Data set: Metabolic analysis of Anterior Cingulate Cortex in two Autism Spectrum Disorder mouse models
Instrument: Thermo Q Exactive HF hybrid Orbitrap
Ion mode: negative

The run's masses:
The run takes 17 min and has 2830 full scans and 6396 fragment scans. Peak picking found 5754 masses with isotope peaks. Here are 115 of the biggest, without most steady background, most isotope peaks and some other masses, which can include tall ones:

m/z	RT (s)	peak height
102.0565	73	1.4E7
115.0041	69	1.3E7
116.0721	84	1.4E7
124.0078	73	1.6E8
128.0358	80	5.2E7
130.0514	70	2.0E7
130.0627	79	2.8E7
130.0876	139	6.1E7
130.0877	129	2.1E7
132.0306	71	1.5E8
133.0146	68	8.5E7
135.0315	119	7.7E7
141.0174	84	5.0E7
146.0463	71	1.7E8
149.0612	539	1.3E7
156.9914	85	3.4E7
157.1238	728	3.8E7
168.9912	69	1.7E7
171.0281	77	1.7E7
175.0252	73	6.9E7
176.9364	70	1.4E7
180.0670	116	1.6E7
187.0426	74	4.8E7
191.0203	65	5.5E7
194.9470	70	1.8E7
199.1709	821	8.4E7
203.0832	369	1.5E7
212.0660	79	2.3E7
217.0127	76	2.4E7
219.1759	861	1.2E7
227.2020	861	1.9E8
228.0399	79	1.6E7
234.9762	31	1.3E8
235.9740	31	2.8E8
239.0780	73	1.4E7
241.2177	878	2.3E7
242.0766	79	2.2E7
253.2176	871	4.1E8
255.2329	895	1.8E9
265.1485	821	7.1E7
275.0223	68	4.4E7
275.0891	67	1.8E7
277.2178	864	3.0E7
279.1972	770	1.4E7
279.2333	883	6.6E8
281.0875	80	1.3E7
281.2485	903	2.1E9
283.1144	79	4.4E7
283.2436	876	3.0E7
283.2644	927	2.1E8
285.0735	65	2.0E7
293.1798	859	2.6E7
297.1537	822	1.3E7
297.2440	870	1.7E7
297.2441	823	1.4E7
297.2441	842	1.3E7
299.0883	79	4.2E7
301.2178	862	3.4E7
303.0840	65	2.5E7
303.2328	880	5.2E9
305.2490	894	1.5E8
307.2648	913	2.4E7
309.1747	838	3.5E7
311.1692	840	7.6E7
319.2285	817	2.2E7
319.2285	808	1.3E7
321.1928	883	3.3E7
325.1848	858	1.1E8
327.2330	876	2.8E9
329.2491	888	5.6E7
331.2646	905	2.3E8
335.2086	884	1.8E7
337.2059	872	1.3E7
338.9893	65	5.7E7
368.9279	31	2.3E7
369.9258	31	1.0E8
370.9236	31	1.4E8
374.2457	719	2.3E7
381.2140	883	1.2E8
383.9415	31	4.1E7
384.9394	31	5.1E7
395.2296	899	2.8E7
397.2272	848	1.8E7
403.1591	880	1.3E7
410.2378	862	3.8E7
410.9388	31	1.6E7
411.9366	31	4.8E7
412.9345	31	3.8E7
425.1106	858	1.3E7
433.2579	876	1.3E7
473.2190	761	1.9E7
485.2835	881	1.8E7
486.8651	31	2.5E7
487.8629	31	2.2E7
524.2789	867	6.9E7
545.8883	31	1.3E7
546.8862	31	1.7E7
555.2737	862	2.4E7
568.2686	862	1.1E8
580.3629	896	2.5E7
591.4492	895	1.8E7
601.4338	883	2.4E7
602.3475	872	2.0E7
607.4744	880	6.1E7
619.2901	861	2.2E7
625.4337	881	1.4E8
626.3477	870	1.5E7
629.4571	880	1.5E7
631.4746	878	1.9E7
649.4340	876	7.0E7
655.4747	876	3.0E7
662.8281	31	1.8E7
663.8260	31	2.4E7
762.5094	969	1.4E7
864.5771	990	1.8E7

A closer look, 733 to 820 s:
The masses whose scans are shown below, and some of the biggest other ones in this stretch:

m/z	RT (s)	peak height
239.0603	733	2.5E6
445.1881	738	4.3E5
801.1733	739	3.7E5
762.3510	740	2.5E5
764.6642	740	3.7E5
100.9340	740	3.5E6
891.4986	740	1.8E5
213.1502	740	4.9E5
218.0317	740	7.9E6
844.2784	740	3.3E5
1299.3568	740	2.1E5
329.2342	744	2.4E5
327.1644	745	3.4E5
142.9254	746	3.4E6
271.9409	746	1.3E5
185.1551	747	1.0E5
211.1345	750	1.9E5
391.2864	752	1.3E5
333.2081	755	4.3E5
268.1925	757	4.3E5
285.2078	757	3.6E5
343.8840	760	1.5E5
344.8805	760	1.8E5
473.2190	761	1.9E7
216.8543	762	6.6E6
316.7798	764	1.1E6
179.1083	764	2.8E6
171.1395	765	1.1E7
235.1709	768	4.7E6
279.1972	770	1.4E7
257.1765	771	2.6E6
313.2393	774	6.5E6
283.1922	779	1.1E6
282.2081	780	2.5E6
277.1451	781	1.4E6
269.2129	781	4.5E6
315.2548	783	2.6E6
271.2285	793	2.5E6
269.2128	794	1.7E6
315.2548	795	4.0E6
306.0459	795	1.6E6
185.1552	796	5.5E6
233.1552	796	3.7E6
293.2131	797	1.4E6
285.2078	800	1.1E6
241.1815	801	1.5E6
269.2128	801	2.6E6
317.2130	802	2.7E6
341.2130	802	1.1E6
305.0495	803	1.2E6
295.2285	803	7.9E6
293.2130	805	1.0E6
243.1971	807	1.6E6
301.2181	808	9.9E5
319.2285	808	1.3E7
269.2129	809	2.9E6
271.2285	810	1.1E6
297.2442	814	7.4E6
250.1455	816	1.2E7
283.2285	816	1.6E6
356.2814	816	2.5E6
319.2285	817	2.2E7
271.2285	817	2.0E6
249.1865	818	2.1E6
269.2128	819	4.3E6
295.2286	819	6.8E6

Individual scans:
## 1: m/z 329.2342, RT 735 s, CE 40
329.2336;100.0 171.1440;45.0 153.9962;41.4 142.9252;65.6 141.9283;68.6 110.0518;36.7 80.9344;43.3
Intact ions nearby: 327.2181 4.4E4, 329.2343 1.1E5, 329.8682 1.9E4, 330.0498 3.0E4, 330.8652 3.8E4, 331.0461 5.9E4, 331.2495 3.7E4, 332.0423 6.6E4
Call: Tentative composition C18H33O5-. This ion alone may not settle the call. Much of the strong signal is not assigned to this ion.

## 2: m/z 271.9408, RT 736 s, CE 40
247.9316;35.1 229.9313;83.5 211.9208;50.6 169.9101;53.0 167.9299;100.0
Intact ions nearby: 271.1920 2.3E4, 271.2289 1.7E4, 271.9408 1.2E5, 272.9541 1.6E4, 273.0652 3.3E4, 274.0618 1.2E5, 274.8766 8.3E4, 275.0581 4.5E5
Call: Likely inorganic or metal-containing ion. Estimated probability 0.80.

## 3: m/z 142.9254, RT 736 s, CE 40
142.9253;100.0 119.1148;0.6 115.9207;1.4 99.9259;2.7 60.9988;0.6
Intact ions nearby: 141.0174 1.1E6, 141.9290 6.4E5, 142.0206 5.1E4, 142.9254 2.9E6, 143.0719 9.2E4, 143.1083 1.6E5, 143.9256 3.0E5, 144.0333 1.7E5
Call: Tentative composition C3BrN2-. A better scan would help confirm this.

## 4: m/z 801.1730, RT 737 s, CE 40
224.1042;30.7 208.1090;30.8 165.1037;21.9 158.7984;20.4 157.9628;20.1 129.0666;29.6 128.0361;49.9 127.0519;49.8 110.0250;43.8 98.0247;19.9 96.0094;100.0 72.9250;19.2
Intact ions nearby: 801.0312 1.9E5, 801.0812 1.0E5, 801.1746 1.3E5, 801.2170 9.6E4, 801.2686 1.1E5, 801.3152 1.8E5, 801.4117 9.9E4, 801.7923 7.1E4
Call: No confident match or formula. The spectrum may be mixed.

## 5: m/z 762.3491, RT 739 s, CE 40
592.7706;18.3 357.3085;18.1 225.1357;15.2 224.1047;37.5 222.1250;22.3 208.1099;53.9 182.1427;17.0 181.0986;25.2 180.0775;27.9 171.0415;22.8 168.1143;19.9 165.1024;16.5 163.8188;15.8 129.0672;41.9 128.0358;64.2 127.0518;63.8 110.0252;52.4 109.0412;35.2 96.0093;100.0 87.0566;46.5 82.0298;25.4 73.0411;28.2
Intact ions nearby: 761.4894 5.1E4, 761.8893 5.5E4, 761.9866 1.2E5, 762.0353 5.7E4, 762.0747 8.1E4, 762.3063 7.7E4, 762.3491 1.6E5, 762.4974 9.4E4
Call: Unknown. The spectrum may be mixed.

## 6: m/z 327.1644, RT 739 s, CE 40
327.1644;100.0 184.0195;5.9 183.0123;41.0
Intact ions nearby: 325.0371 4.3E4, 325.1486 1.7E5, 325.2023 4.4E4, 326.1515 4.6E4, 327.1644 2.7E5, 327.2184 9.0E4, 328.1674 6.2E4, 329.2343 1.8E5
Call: Ion C17H27O4S-, likely [M-H]- of C17H28O4S; structure open. Estimated probability 0.99. Class: Benzene and substituted derivatives.
Peak formulas, by exact mass: 183.0123 C8H7O3S- loss of C9H20O; 327.1644 C17H27O4S- (precursor)

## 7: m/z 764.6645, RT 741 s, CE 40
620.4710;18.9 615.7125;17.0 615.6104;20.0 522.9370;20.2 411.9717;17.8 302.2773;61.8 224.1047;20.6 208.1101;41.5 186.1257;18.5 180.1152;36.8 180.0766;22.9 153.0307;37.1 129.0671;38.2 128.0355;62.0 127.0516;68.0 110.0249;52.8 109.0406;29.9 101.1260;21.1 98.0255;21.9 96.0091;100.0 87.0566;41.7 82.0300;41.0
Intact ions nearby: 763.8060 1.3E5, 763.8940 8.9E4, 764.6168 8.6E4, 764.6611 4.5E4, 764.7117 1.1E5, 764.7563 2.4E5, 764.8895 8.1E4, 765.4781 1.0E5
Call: No confident match or formula. The spectrum may be mixed.

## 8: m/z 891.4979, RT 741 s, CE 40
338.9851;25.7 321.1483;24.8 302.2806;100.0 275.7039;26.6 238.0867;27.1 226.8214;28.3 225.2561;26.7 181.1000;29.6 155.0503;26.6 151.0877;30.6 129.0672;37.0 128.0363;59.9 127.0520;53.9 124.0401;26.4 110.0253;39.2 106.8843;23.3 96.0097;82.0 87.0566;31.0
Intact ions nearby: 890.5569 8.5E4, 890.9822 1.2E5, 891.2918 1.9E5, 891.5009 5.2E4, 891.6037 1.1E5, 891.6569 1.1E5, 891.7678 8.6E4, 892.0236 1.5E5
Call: Unknown. The spectrum may be mixed.

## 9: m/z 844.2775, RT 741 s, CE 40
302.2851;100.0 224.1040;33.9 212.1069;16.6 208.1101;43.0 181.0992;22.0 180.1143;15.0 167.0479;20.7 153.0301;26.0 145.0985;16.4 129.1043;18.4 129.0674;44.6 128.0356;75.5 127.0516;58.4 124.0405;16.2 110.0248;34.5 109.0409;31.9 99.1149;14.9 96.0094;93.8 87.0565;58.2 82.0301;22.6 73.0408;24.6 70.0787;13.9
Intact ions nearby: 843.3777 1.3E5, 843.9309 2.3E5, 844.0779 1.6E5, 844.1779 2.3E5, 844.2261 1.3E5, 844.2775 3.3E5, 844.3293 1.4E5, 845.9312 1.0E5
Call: No confident match or formula. The spectrum may be mixed.

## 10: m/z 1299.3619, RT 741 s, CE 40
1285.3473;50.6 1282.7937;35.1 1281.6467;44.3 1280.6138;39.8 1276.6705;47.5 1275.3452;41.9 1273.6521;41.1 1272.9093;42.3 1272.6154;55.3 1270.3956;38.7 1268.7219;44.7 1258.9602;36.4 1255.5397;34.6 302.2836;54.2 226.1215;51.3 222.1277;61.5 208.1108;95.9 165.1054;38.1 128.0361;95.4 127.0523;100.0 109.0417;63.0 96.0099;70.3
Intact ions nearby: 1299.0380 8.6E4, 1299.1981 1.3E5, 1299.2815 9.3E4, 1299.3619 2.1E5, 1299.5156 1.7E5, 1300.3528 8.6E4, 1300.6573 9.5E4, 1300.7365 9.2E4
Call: No annotation. The spectrum may be mixed.

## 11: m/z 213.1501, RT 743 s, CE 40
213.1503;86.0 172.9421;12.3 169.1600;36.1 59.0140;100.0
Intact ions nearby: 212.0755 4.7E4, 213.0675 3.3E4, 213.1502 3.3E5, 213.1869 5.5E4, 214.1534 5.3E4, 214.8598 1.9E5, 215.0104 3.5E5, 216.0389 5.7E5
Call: Ion C12H21O3-, likely [M-H]- of C12H22O3; structure open. Estimated probability 0.81.
Candidates for C12H22O3 [M-H]-, with the chance of each: 0.22 3-nonyloxirane-2-carboxylic acid, CCCCCCCCCC1OC1C(=O)O; 0.13 3-methyl-3-octyloxirane-2-carboxylic acid, CCCCCCCCC1(C)OC1C(=O)O; 0.65 other
Peak formulas, by exact mass: 59.0140 C2H3O2- loss of C10H18O; 169.1600 C11H21O- loss of CO2; 213.1503 C12H21O3- (precursor)

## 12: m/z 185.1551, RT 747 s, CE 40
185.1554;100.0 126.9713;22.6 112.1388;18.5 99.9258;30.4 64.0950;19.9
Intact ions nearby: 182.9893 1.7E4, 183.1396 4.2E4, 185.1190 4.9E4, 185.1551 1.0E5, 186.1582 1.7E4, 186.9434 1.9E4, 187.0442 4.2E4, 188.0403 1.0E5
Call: The ion is C11H21O2-.

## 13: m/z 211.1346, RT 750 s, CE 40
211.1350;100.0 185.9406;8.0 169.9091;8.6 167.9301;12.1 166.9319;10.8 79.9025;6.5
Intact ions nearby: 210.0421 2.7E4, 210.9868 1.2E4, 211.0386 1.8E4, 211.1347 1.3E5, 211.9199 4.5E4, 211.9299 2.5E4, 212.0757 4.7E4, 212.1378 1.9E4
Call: Tentative composition C12H19O3-.

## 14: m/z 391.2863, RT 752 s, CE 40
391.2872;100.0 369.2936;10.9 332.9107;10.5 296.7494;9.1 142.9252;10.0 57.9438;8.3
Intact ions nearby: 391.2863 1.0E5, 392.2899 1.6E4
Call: Tentative composition C24H39O4-.

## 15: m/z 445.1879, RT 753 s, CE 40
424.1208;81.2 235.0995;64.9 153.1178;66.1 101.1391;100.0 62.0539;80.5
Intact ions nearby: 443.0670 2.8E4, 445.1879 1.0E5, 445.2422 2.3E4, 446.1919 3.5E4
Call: Ion C24H29O8-, likely [M-H]- of C24H30O8; structure open. Much of the strong signal is not assigned to this ion.

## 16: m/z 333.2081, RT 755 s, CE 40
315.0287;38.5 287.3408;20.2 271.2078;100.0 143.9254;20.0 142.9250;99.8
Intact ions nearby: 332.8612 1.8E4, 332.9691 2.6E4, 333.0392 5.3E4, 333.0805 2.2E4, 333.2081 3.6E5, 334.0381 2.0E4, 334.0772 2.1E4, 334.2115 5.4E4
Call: The ion is C20H29O4-. Much of the strong signal is not assigned to this ion.

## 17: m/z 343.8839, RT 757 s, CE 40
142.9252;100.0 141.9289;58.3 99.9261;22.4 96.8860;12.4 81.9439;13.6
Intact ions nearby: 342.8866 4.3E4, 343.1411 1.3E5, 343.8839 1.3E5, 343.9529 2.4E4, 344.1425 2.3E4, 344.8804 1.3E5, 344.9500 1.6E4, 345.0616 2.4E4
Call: Likely inorganic or metal-containing ion. Estimated probability 0.80. The spectrum may be mixed.

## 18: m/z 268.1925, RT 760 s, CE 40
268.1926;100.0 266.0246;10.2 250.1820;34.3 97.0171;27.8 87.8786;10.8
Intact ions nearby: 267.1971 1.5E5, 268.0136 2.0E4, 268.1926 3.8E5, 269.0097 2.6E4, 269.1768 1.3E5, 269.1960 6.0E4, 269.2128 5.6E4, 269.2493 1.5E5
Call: Tentative composition C15H26NO3-. Estimated probability 0.90.
Candidates for C15H27NO3 [M-H]-, with the chance of each: 0.12 11-(2-methylprop-2-enoylamino)undecanoic acid, C=C(C)C(=O)NCCCCCCCCCCC(=O)O; 0.88 other
Peak formulas, by exact mass: 97.0171 C4H3NO2-•; 250.1820 C15H24NO2- loss of H2O; 268.1926 C15H26NO3- (precursor)

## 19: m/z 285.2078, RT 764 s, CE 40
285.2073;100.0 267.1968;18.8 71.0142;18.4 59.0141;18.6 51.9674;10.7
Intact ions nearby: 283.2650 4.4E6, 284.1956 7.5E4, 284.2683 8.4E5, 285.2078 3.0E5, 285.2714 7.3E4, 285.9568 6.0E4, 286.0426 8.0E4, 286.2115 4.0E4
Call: The ion is C16H29O4-. Estimated probability 0.99.
Peak formulas, by exact mass: 59.0141 C2H3O2-; 71.0142 C3H3O2-; 267.1968 C16H27O3- loss of H2O; 285.2073 C16H29O4- (precursor)

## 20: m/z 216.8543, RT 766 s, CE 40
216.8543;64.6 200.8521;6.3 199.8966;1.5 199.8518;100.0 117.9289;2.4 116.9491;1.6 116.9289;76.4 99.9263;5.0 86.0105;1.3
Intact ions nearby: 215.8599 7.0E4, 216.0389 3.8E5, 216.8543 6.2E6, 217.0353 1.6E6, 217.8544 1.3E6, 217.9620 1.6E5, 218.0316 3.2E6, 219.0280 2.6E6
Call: Likely inorganic or metal-containing ion. Estimated probability 0.80.

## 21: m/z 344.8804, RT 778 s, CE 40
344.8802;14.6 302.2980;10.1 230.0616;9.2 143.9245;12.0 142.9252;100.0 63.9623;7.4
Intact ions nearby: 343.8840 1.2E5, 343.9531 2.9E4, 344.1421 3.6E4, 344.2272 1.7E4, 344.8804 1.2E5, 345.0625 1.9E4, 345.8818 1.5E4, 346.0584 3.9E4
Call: Likely inorganic or metal-containing ion. Estimated probability 0.80.

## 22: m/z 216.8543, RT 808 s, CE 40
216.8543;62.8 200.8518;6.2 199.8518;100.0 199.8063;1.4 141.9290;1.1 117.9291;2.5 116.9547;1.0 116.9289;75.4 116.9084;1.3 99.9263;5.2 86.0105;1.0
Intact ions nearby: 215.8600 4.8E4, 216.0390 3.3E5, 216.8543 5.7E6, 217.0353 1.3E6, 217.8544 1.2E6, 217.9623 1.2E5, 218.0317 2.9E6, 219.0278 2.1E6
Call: Likely inorganic or metal-containing ion. Estimated probability 0.80.

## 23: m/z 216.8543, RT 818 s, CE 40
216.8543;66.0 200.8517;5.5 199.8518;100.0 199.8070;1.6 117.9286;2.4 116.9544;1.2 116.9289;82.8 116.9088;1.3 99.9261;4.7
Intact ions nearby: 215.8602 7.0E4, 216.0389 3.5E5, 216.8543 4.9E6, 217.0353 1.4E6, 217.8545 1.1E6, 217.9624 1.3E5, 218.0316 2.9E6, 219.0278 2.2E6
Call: Likely inorganic or metal-containing ion. Estimated probability 0.80.

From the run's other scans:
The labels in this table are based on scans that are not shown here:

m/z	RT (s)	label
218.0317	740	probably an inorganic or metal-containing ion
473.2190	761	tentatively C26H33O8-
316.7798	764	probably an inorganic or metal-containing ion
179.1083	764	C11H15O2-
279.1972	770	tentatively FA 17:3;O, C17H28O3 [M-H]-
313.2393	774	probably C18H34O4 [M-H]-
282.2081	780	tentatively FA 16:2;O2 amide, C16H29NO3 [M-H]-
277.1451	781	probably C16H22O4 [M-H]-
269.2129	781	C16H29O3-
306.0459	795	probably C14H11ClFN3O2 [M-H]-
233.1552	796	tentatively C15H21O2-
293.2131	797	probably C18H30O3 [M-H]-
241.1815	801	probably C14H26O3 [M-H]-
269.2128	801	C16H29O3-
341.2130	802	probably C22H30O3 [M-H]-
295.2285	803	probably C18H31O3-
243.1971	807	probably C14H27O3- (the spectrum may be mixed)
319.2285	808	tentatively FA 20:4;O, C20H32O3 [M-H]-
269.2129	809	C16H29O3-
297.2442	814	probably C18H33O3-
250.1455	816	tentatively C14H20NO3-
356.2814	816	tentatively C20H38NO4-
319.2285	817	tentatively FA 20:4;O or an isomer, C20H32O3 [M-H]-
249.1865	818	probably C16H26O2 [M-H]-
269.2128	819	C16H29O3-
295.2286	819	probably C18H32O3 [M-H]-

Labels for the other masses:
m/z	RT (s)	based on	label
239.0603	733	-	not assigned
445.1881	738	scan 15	probably C24H30O8 [M-H]- (the spectrum may be mixed)
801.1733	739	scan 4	not assigned
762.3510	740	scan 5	not assigned
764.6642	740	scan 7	not assigned
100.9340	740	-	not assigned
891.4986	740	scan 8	not assigned
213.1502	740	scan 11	probably C12H22O3 [M-H]-
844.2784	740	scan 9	not assigned
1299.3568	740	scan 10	not assigned
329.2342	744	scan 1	tentatively C18H33O5- (the spectrum may be mixed)
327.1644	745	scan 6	probably C17H28O4S [M-H]-
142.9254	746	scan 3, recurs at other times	tentatively C3BrN2- (perhaps background, or a peak's tail)
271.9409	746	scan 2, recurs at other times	probably an inorganic or metal-containing ion (perhaps background, or a peak's tail)
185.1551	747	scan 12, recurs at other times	probably C11H21O2- (perhaps background, or a peak's tail)
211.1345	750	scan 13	tentatively C12H19O3-
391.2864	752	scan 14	tentatively C24H39O4-
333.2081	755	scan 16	probably C20H29O4- (the spectrum may be mixed)
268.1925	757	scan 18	tentatively C15H26NO3-
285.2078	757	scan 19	C16H29O4-
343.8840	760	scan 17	probably an inorganic or metal-containing ion
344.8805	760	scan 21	probably an inorganic or metal-containing ion
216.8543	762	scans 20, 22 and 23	probably an inorganic or metal-containing ion
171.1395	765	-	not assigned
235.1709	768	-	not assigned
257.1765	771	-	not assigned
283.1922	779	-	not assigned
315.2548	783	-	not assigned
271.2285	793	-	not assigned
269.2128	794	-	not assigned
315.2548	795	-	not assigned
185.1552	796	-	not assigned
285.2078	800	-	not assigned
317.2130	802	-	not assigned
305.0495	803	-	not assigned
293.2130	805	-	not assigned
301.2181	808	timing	probably [M-H-H2O]- of the molecule that gives 319.2285 (tentatively FA 20:4;O)
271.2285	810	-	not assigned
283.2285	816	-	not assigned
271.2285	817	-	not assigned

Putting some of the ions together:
- At 808 s, 2 masses probably come from one molecule, tentatively FA 20:4;O (C20H32O3): 319.2285 [M-H]- and 301.2181 [M-H-H2O]-.